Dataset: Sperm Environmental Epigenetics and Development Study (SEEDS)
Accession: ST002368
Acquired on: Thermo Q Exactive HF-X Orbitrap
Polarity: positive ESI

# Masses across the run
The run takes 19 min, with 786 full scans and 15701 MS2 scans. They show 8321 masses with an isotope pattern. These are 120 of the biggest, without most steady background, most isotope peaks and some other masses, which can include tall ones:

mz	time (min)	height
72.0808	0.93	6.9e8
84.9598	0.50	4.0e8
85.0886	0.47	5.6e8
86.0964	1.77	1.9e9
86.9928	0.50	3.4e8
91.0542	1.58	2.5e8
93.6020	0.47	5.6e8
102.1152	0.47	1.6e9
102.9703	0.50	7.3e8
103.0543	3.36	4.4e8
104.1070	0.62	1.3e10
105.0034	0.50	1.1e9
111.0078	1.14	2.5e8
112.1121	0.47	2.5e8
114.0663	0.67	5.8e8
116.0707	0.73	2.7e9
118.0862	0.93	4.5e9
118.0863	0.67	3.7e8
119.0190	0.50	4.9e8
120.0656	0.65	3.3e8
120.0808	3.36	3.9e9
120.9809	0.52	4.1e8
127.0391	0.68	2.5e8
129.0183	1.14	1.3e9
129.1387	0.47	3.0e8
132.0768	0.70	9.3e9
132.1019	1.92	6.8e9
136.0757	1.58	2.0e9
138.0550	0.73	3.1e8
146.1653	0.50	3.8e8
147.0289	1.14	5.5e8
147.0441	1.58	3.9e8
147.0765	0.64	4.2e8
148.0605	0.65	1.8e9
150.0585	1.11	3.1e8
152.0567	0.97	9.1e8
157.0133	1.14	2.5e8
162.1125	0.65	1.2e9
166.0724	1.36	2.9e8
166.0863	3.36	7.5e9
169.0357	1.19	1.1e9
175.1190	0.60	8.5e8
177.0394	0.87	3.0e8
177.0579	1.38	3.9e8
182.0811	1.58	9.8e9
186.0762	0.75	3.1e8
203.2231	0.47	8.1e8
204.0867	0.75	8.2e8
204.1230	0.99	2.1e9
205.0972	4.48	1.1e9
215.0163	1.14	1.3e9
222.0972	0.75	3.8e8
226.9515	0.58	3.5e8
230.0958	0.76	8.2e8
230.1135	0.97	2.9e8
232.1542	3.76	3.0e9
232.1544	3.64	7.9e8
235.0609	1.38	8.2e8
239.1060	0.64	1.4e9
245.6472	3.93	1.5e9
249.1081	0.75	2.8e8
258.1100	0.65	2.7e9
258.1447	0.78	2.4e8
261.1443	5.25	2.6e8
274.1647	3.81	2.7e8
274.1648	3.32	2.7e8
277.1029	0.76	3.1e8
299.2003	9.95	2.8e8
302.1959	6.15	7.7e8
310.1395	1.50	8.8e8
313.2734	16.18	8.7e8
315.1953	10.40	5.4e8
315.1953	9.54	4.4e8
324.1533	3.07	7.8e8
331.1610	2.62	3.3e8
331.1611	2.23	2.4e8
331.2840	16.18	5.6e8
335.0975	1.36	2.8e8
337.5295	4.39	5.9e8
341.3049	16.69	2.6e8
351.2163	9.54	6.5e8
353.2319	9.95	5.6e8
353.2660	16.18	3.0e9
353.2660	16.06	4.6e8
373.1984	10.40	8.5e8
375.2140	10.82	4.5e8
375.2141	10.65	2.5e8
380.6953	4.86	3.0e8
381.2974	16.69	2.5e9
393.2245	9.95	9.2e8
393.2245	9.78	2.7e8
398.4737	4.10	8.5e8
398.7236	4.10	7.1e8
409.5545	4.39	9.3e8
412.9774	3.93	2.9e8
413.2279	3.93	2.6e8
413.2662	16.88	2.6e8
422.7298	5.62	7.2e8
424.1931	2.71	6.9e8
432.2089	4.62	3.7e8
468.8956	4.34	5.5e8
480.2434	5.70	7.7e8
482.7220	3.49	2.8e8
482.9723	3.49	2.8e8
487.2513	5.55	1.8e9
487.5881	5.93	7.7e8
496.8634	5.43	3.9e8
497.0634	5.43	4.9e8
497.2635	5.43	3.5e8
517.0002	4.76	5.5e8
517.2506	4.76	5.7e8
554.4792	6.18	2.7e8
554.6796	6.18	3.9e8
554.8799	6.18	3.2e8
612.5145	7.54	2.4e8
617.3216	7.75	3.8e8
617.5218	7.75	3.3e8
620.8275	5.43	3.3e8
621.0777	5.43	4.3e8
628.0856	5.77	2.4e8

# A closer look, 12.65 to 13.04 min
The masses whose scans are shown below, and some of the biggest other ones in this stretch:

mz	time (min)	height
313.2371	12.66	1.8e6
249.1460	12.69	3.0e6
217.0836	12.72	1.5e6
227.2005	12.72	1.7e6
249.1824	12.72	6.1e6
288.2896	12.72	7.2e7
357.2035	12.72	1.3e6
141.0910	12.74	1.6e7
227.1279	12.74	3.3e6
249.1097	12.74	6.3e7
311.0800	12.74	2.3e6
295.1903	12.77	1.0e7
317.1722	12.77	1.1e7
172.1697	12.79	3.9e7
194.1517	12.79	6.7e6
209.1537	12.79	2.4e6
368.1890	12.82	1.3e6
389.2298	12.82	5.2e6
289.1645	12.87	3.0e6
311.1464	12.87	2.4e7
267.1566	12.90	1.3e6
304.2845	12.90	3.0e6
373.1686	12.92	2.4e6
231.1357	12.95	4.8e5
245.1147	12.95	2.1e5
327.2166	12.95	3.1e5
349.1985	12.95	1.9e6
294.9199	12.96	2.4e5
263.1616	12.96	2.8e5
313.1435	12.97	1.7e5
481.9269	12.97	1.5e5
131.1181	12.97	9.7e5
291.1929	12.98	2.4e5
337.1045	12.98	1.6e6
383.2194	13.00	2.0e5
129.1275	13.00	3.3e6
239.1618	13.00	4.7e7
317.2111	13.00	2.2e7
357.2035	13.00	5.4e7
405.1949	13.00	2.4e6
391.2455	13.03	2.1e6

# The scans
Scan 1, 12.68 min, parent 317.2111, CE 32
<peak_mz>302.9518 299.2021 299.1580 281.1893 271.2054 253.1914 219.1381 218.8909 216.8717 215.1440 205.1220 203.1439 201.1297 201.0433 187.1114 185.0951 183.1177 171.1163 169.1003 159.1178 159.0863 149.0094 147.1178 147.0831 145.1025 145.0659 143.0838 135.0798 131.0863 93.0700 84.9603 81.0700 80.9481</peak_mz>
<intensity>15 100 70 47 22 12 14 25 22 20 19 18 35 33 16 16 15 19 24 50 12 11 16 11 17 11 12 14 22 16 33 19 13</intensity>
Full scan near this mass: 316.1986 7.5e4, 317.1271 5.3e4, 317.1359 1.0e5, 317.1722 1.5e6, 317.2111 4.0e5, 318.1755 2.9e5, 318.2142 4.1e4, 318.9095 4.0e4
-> Mass differences fit 2 H2O to 281.1893. Small ions: 171.1163 C13H15+, 93.0700 C7H9+, 81.0700 C6H9+. The spectrum may be mixed.

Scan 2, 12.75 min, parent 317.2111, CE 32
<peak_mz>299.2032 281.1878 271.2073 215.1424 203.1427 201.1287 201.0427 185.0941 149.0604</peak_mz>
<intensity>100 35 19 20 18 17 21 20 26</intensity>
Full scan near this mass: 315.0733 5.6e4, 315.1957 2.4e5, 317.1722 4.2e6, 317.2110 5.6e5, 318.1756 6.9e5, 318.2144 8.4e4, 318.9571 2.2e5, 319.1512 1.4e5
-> Composition C20H29O3+; not identified further. The spectrum may be mixed.

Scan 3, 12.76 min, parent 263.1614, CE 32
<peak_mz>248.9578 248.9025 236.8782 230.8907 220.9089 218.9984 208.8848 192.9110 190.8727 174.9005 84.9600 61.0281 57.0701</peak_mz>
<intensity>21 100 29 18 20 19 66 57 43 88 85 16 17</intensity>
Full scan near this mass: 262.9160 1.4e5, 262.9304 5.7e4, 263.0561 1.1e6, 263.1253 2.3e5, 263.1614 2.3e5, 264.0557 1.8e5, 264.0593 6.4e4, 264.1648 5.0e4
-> Likely inorganic or metal-containing ion. (p = 0.80) The spectrum may be mixed.

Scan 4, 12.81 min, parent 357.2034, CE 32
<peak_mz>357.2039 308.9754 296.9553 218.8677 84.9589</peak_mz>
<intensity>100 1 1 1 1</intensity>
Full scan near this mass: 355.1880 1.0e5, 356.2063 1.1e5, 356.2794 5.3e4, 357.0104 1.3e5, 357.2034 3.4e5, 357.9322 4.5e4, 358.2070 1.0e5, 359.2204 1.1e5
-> Best ion formula, uncertain: C20H30NaO4+. This scan alone may not settle the call.

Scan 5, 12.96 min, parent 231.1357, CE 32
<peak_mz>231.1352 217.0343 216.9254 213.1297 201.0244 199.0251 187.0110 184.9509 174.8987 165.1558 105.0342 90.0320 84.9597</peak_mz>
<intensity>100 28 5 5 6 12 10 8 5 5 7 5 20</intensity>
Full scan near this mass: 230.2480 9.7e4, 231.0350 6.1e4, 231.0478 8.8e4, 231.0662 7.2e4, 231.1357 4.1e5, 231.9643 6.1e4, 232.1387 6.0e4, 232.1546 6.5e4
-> Best ion formula, uncertain: C13H20NaO2+. Another ion of the same compound would help confirm this.

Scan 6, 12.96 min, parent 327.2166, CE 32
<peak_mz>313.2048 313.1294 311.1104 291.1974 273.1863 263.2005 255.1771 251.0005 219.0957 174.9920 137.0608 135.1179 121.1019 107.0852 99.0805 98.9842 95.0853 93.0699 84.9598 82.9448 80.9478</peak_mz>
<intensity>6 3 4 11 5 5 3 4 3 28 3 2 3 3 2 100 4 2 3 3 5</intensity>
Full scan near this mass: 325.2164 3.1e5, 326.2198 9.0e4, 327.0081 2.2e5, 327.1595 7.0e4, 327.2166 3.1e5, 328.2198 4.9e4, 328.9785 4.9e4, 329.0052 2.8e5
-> Best ion formula, uncertain: C18H31O5+. Another ion of the same compound would help confirm this. Some main peaks are unassigned, so the spectrum may be mixed.

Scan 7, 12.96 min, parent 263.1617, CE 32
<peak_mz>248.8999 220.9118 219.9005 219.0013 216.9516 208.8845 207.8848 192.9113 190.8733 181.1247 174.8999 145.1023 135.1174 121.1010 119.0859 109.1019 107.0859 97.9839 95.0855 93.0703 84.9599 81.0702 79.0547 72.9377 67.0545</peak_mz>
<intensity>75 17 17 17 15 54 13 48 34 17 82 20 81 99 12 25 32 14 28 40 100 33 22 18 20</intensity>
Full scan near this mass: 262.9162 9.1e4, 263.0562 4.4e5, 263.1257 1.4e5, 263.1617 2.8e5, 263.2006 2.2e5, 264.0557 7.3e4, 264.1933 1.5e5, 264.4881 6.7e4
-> Likely inorganic or metal-containing ion. This scan alone may not settle the call. (p = 0.78) The spectrum may be mixed.

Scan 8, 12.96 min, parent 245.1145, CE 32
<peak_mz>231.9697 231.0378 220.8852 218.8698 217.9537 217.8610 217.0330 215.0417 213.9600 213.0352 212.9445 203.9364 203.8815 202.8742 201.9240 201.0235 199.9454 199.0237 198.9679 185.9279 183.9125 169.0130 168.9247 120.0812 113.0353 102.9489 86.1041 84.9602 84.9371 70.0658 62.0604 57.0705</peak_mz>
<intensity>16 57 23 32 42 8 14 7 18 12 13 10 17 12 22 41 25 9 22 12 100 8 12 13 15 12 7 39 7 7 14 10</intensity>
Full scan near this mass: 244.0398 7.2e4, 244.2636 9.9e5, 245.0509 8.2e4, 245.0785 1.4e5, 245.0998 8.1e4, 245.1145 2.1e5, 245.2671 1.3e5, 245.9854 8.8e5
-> Likely inorganic or metal-containing ion. (p = 0.80) The spectrum may be mixed.

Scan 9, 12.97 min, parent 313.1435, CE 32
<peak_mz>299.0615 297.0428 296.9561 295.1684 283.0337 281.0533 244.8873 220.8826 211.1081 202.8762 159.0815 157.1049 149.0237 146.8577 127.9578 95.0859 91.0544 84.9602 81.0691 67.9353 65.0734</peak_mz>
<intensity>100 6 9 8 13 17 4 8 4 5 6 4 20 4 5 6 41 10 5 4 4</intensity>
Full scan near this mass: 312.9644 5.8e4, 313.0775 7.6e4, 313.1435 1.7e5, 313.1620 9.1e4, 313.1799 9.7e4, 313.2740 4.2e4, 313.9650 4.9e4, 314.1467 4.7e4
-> Small ions: 95.0859 C7H11+, 91.0544 C7H7+. The spectrum may be mixed.

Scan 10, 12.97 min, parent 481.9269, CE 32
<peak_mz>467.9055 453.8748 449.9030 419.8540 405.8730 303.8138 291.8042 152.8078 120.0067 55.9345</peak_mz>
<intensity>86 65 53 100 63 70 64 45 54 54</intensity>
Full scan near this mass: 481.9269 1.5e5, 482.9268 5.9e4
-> Likely inorganic or metal-containing ion. (p = 0.65)

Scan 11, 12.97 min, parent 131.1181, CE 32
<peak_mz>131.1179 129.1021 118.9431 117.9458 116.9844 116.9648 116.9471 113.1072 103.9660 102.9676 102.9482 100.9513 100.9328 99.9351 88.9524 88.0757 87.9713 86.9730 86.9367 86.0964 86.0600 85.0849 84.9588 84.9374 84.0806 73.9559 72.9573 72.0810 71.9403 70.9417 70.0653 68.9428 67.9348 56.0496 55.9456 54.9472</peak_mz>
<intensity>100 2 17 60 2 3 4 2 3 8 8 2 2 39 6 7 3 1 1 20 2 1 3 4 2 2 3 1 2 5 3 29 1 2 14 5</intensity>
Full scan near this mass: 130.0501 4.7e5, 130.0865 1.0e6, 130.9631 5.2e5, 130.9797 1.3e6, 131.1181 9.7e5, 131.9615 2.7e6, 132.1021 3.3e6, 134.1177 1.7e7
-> Likely inorganic or metal-containing ion. (p = 0.80) The spectrum may be mixed.

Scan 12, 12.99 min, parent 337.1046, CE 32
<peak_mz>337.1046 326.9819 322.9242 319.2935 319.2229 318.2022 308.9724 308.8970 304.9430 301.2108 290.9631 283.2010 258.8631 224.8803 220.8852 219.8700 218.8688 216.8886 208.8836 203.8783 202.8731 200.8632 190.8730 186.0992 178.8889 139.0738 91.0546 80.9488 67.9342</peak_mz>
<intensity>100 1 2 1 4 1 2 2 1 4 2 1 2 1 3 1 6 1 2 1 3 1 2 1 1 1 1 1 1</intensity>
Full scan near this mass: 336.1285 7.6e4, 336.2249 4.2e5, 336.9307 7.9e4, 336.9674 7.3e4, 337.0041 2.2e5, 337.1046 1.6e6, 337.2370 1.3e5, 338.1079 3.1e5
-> Composition C18H18NaO5+; not identified further. Another ion of the same compound would help confirm this.

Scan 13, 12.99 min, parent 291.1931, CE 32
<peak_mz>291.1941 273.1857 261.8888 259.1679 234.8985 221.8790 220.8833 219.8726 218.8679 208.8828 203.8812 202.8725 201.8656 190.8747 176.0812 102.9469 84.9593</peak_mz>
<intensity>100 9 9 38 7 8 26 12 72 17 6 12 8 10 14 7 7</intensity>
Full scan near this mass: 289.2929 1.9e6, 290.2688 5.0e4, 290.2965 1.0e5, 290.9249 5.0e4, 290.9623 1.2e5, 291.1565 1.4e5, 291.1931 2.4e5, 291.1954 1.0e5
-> Likely inorganic or metal-containing ion. (p = 0.80) The spectrum may be mixed.

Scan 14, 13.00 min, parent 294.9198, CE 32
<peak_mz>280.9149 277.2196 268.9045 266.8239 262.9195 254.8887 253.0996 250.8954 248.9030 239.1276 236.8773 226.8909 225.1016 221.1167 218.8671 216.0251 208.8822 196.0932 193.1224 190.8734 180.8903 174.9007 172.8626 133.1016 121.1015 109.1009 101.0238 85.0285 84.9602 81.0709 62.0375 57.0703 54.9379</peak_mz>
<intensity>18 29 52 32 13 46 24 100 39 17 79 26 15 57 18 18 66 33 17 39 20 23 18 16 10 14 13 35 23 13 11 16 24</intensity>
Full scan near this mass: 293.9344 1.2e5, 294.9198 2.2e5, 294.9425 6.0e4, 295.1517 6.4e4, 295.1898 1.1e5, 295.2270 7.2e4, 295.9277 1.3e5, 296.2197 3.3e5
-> Likely inorganic or metal-containing ion. This scan alone may not settle the call. (p = 0.78) The spectrum may be mixed.

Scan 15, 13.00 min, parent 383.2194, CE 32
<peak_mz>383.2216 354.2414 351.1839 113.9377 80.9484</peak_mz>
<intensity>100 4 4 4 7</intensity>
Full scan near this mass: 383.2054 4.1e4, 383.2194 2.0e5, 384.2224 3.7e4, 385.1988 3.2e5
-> Best ion formula, uncertain: C22H32NaO4+.

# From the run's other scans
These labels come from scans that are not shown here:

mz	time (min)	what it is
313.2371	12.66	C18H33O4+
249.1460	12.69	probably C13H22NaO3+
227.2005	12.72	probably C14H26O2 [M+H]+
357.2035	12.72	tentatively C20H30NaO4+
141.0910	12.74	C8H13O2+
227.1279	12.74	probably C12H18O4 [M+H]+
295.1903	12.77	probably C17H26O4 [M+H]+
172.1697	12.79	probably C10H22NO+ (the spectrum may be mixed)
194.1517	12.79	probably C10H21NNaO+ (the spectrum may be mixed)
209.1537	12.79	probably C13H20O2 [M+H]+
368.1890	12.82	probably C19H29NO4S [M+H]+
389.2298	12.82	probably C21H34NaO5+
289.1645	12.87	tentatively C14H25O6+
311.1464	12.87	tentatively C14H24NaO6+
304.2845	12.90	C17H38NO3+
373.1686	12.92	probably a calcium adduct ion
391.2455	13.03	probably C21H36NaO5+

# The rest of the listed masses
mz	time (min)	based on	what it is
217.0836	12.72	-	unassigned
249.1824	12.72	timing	probably [M+Na]+ of the molecule that gives 227.2005 (C14H26O2)
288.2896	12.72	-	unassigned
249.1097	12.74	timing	probably [M+Na]+ of the molecule that gives 227.1279 (C12H18O4)
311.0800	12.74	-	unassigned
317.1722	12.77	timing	probably [M+Na]+ of the molecule that gives 295.1903 (C17H26O4)
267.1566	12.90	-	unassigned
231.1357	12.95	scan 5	tentatively C13H20NaO2+
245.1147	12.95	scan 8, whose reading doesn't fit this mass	unassigned
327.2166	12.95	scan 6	tentatively C18H31O5+ (the spectrum may be mixed)
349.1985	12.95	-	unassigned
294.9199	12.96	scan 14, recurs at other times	probably an inorganic or metal-containing ion (perhaps background, or a peak's tail)
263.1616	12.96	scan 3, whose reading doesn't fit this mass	unassigned
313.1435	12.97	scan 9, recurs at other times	unassigned (perhaps background, or a peak's tail)
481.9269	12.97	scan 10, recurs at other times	probably an inorganic or metal-containing ion (perhaps background, or a peak's tail)
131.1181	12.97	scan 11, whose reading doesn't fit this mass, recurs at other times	unassigned (perhaps background, or a peak's tail)
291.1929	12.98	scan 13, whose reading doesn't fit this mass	unassigned
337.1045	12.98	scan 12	probably C18H18NaO5+
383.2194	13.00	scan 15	tentatively C22H32NaO4+
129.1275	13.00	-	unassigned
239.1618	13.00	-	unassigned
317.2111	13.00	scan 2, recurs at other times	probably C20H29O3+ (the spectrum may be mixed) (perhaps background, or a peak's tail)
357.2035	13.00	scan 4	tentatively C20H30NaO4+
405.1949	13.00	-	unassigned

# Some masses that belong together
- At 12.72 min, 2 masses probably come from one molecule, C14H26O2: 227.2005 [M+H]+ and 249.1824 [M+Na]+.
- At 12.74 min, 2 masses probably come from one molecule, C12H18O4: 227.1279 [M+H]+ and 249.1097 [M+Na]+.
- At 12.77 min, 2 masses probably come from one molecule, C17H26O4: 295.1903 [M+H]+ and 317.1722 [M+Na]+.